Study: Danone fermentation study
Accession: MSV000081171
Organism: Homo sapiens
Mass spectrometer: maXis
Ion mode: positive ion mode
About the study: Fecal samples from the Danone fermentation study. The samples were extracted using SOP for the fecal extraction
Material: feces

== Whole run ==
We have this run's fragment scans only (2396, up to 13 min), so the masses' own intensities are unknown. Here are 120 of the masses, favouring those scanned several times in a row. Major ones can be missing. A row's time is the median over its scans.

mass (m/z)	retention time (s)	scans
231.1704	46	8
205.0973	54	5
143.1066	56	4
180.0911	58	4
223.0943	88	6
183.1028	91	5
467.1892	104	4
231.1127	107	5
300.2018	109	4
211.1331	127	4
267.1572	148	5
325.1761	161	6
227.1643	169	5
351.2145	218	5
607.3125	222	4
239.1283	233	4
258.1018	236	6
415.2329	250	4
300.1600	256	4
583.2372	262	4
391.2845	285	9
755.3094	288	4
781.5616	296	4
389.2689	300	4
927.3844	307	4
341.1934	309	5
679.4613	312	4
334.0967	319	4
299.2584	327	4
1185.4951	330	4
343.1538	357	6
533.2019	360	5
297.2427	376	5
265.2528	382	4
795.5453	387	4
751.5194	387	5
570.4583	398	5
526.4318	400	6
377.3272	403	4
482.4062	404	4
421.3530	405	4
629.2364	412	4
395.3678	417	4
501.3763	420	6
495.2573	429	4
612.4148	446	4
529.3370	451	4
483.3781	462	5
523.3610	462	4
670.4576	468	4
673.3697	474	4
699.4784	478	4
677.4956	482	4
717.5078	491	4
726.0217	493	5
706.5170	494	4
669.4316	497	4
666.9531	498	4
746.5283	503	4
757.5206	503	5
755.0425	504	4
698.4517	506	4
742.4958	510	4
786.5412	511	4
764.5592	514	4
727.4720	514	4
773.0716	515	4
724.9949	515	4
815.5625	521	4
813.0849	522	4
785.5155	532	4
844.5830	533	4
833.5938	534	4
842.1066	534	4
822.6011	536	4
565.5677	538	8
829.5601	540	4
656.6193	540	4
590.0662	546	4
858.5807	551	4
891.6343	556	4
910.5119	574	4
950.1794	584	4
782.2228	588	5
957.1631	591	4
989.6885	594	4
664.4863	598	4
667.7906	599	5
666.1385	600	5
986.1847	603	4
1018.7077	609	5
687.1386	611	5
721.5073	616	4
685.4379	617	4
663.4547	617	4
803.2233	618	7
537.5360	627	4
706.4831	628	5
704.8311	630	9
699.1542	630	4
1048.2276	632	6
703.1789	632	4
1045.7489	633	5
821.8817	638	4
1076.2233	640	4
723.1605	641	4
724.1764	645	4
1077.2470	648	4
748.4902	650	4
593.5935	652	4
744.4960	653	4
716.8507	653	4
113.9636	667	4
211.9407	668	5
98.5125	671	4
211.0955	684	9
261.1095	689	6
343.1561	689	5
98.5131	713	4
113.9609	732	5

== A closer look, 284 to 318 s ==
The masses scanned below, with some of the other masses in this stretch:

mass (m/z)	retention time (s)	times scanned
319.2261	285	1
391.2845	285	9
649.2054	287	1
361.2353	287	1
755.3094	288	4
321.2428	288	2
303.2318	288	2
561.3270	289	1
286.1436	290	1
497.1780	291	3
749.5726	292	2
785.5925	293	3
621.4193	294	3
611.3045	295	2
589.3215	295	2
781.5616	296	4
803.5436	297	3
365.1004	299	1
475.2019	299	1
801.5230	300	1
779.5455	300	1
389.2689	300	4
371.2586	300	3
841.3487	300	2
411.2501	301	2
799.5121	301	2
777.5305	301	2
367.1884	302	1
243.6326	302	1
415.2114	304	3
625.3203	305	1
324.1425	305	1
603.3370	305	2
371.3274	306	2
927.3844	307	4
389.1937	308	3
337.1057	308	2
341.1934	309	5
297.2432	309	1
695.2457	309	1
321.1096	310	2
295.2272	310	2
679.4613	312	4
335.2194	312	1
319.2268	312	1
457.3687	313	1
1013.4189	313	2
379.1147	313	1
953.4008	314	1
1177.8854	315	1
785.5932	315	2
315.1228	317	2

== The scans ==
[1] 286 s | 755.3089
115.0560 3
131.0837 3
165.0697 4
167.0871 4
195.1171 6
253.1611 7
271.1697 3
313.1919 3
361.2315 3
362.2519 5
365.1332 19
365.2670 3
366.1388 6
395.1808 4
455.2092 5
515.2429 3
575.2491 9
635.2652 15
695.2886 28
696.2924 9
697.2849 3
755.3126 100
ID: Ion formula probably C34H52NaO17+. (p = 0.80).
Peaks: m/z 755.3126 precursor; m/z 695.2886 C32H48NaO15+ (C2H4O2 lost); m/z 635.2652 C30H44NaO13+; m/z 455.2092 C17H36NaO12+; m/z 365.1332 C29H17+; m/z 271.1697 C18H23O2+; m/z 195.1171 C15H15+; m/z 165.0697 C13H9+

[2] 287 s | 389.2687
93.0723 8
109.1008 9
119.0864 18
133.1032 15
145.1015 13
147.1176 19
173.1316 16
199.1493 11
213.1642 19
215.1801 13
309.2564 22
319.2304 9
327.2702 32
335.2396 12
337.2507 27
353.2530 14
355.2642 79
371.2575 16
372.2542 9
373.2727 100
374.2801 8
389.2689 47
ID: Ion formula probably C24H37O4+.

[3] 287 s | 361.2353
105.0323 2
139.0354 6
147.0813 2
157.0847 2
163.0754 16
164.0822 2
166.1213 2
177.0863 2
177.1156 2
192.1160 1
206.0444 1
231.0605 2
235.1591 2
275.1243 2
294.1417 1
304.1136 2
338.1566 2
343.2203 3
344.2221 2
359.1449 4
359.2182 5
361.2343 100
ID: Ion formula probably C20H34NaO4+. A better scan would help confirm this.

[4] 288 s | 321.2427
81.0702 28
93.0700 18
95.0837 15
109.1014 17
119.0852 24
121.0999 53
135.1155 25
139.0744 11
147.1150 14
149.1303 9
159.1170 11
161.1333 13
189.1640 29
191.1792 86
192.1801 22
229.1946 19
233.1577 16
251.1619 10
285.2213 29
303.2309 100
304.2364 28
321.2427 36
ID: C20H33O3+; most likely C20H32O3 as [M+H]+. No structure assigned. (p = 0.80).
Peaks: m/z 321.2427 precursor; m/z 303.2309 C20H31O2+ (H2O lost); m/z 285.2213 C20H29O+ (2 H2O lost); m/z 229.1946 C17H25+ (C3H8O3 lost); m/z 191.1792 C14H23+; m/z 189.1640 C14H21+; m/z 161.1333 C12H17+; m/z 159.1170 C12H15+; m/z 139.0744 C8H11O2+; m/z 119.0852 C9H11+; m/z 109.1014 C8H13+; m/z 93.0700 C7H9+; m/z 81.0702 C6H9+

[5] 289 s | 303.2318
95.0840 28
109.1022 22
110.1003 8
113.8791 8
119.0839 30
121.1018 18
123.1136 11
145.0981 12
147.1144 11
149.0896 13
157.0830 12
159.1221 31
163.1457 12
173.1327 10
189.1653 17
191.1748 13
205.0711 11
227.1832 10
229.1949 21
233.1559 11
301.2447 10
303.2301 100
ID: Elutes with scan 4, and the two masses fit one molecule, C20H32O3, as [M+H]+ there and [M+H-H2O]+ here. So this ion is probably C20H31O2+.

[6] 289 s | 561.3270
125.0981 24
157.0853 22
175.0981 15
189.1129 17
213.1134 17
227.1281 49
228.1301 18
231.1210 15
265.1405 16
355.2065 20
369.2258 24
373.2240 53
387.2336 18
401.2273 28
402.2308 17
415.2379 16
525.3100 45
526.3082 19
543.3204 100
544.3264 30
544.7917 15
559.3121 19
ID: Ion formula probably C28H49O11+. A better scan would help confirm this.

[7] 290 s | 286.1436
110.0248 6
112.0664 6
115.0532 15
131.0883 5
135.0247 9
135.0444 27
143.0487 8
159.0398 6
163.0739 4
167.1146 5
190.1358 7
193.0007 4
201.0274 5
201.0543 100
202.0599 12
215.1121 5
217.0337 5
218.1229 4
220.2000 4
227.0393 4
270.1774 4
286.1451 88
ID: Composition C17H20NO3+; not identified further. (p = 1.00). Class: Benzodioxoles.
Peaks: m/z 286.1451 precursor; m/z 201.0543 C12H9O3+ (C5H11N lost); m/z 143.0487 C10H7O+; m/z 135.0444 C8H7O2+; m/z 115.0532 C9H7+

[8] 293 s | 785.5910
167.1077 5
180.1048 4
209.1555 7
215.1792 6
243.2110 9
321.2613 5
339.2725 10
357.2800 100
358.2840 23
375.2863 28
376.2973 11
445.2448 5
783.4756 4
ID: Composition C48H81O8+; not identified further. A better scan would help confirm this. (p = 0.96).
Peaks: m/z 376.2973 C24H40O3+•; m/z 357.2800 C24H37O2+; m/z 243.2110 C18H27+; m/z 215.1792 C16H23+

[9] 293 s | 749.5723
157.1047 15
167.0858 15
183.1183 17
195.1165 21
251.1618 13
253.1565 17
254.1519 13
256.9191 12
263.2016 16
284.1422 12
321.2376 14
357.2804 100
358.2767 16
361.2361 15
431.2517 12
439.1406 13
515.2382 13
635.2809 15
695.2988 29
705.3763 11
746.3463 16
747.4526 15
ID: Ion formula probably C48H77O6+.

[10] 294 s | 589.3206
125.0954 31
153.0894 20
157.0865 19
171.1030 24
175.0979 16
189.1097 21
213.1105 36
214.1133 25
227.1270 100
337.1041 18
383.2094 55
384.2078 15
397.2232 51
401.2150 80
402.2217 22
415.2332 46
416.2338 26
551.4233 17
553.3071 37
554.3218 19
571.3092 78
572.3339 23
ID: Composition C29H49O12+; not identified further. A better scan would help confirm this.

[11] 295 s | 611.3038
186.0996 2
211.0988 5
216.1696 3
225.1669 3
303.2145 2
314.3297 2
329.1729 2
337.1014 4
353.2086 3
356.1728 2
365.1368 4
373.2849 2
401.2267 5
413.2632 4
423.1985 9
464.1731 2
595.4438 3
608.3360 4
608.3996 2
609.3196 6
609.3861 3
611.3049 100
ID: Composition C29H48NaO12+; not identified further. A better scan would help confirm this.

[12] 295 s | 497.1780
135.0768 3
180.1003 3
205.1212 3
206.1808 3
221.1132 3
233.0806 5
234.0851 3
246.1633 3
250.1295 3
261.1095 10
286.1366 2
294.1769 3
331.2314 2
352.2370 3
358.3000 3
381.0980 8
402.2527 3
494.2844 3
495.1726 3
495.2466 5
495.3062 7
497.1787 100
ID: Ion formula probably C25H30NaO9+. A better scan would help confirm this.

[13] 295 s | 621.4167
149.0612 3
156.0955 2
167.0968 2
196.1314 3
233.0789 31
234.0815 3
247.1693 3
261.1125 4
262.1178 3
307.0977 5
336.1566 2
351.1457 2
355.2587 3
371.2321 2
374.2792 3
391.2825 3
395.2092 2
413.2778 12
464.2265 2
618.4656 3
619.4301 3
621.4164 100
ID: [M+Na]+ of C30H62O11; a weak lead is PPG (10), CC(O)COC(C)COC(C)COC(C)COC(C)COC(C)COC(C)COC(C)COC(C)COC(C)CO or something close to it. This ion alone may not settle the call. (p = 0.63).
Peaks: m/z 621.4164 precursor; m/z 261.1125 C15H17O4+; m/z 247.1693 C16H23O2+

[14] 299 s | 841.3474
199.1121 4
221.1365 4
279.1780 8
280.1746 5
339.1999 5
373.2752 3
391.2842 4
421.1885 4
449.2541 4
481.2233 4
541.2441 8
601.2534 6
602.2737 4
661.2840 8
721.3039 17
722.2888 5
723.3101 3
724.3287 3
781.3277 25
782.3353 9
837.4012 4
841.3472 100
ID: Ion formula probably C38H58NaO19+. (p = 0.53).
Peaks: m/z 841.3472 precursor; m/z 661.2840 C32H46NaO13+; m/z 601.2534 C21H45O19+; m/z 541.2441 C21H42NaO14+; m/z 481.2233 C19H38NaO12+; m/z 449.2541 C25H37O7+; m/z 391.2842 C24H39O4+; m/z 339.1999 C15H31O8+; m/z 199.1121 C14H15O+

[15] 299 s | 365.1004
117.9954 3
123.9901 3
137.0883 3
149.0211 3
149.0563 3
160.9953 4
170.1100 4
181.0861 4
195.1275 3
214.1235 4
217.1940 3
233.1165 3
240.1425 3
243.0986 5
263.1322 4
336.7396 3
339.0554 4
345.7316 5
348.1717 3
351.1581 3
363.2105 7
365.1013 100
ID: Ion formula probably C19H18NaO6+. A better scan would help confirm this.

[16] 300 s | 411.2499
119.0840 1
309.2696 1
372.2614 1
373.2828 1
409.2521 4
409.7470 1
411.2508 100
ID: Ion formula probably C24H36NaO4+. A better scan would help confirm this.

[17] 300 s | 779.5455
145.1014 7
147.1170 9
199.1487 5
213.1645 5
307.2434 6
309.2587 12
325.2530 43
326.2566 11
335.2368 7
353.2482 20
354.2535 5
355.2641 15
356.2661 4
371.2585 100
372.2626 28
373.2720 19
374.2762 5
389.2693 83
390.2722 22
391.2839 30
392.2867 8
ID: Small ions: 147.1170 C11H15+, 145.1014 C11H13+. No formula scored well. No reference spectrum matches.

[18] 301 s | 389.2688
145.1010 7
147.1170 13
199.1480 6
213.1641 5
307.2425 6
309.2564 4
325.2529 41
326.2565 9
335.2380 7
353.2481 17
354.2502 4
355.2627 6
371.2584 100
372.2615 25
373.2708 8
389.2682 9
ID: Composition C24H37O4+; not identified further. (p = 1.00). Class: Steroids and steroid derivatives.
Peaks: m/z 389.2682 precursor; m/z 371.2584 C24H35O3+ (H2O lost); m/z 353.2481 C24H33O2+ (2 H2O lost); m/z 335.2380 C24H31O+ (3 H2O lost); m/z 325.2529 C23H33O+ (CH2O2 + H2O lost); m/z 309.2564 C23H33+ (CH4O4 lost); m/z 307.2425 C23H31+; m/z 213.1641 C16H21+; m/z 199.1480 C15H19+; m/z 147.1170 C11H15+; m/z 145.1010 C11H13+

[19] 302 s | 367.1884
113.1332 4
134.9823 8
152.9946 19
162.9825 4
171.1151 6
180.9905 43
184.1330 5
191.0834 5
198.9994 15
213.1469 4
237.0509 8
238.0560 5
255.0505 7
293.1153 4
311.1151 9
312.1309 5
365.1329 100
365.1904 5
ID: Ion formula probably C16H32O7P+. A better scan would help confirm this.

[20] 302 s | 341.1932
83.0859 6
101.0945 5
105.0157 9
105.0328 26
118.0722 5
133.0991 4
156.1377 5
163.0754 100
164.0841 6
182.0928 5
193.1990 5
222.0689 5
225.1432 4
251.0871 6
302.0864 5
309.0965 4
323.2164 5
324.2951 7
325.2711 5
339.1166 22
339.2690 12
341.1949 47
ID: Ion formula probably C14H25N6O4+. (p = 0.58).
Candidates for C14H24N6O4 [M+H]+, with the chance of each: Nc1nc(NCCOCCO)nc(NC2CCCCC2)c1[N+](=O)[O-], p=0.39; not listed, p=0.61
Peaks: m/z 341.1949 precursor; m/z 182.0928 C8H12N3O2+; m/z 163.0754 C10H11O2+; m/z 156.1377 C9H18NO+; m/z 105.0328 C7H5O+; m/z 83.0859 C6H11+

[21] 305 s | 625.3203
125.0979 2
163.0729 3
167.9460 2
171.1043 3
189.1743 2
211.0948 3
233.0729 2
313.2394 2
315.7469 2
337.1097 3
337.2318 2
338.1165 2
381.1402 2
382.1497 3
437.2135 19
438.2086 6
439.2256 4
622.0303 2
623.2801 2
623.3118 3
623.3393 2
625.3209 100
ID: Ion formula probably C30H50NaO12+. A better scan would help confirm this. (p = 0.80).
Peaks: m/z 625.3209 precursor; m/z 437.2135 C21H34NaO8+; m/z 381.1402 C15H25O11+; m/z 337.1097 C11H22NaO10+; m/z 211.0948 C9H16NaO4+; m/z 163.0729 C8H12NaO2+

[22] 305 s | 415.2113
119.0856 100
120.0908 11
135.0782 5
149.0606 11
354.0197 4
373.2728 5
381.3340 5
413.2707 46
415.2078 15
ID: Composition C24H31O6+; not identified further. (p = 0.92).
Candidates for C24H30O6 [M+H]+, with the chance of each: Austinoneol, C=C1C2(C)CC3=C(C)C4(C=CC(=O)OC4(C)C)CCC3(C)C1(C(=O)OC)C(=O)C2O, p=0.14; not listed, p=0.86
Peaks: m/z 415.2078 precursor; m/z 149.0606 C9H9O2+; m/z 119.0856 C9H11+

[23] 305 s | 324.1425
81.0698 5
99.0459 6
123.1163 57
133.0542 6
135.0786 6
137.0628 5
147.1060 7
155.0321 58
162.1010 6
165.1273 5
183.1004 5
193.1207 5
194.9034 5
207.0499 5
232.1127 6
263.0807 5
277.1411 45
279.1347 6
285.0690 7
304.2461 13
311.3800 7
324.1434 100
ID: Small ions: 165.1273 C11H17O+, 123.1163 C9H15+, 81.0698 C6H9+. No formula scored well. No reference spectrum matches.

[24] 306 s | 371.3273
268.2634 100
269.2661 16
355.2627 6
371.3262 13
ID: Composition C21H43N2O3+; not identified further. (p = 0.99).
Peaks: m/z 371.3262 precursor; m/z 268.2634 C17H34NO+

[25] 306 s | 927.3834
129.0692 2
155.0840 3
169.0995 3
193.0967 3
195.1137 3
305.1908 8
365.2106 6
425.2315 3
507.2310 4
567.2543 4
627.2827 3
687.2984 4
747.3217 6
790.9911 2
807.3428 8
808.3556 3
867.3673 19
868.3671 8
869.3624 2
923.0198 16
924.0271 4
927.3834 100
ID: Mass differences fit C6H12O6 to 747.3217. Small ions: 129.0692 C10H9+. No formula scored well. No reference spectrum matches.

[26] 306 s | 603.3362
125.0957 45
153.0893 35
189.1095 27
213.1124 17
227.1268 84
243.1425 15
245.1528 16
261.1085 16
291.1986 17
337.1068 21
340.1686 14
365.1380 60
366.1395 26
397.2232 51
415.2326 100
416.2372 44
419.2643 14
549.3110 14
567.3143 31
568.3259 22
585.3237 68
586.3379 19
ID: Composition C30H51O12+; not identified further. A better scan would help confirm this.

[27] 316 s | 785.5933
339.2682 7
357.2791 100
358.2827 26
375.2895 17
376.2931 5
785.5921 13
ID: Composition C48H81O8+; not identified further. (p = 1.00). Class: Steroids and steroid derivatives.
Peaks: m/z 785.5921 precursor; m/z 375.2895 C24H39O3+; m/z 357.2791 C24H37O2+; m/z 339.2682 C24H35O+

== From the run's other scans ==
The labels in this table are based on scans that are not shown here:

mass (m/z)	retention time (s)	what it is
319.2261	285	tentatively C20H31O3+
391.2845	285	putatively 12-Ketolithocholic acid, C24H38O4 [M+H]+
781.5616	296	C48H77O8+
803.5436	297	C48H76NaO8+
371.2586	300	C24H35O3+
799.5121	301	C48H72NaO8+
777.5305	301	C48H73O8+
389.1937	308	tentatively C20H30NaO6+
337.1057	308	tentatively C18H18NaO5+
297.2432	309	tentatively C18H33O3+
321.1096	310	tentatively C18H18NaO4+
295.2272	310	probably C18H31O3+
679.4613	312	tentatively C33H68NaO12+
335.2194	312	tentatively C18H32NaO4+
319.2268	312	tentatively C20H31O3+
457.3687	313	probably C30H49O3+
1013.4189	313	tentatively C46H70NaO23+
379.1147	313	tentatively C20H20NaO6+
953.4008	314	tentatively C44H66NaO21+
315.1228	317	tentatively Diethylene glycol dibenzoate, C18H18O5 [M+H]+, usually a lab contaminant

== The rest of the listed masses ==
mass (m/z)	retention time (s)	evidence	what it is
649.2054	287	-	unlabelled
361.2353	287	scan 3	tentatively C20H34NaO4+
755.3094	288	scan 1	tentatively C34H52NaO17+
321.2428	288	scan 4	probably C20H32O3 [M+H]+
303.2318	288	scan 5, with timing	probably [M+H-H2O]+ of the molecule that gives 321.2428 (C20H32O3)
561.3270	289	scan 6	tentatively C28H49O11+
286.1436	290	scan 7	C17H20NO3+
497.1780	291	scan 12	tentatively C25H30NaO9+
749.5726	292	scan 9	tentatively C48H77O6+
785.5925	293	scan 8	probably C48H81O8+
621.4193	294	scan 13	tentatively PPG (10) or an isomer, C30H62O11 [M+Na]+, usually a lab contaminant
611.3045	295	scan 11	probably C29H48NaO12+
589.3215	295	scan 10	probably C29H49O12+
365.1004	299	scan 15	tentatively C19H18NaO6+
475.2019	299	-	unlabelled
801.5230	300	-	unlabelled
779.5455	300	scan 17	unlabelled
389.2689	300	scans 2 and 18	tentatively C24H37O4+
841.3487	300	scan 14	tentatively C38H58NaO19+
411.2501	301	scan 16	tentatively C24H36NaO4+
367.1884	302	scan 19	tentatively C16H32O7P+
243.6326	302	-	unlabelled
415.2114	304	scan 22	C24H31O6+
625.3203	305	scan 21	tentatively C30H50NaO12+
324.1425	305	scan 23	unlabelled
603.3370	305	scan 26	probably C30H51O12+
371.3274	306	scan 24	C21H43N2O3+
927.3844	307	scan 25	unlabelled
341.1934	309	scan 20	tentatively C14H25N6O4+
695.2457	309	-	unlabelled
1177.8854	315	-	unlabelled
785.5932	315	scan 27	C48H81O8+

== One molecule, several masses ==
- At 288 s, 2 masses probably come from one molecule, C20H32O3: 321.2428 [M+H]+ and 303.2318 [M+H-H2O]+.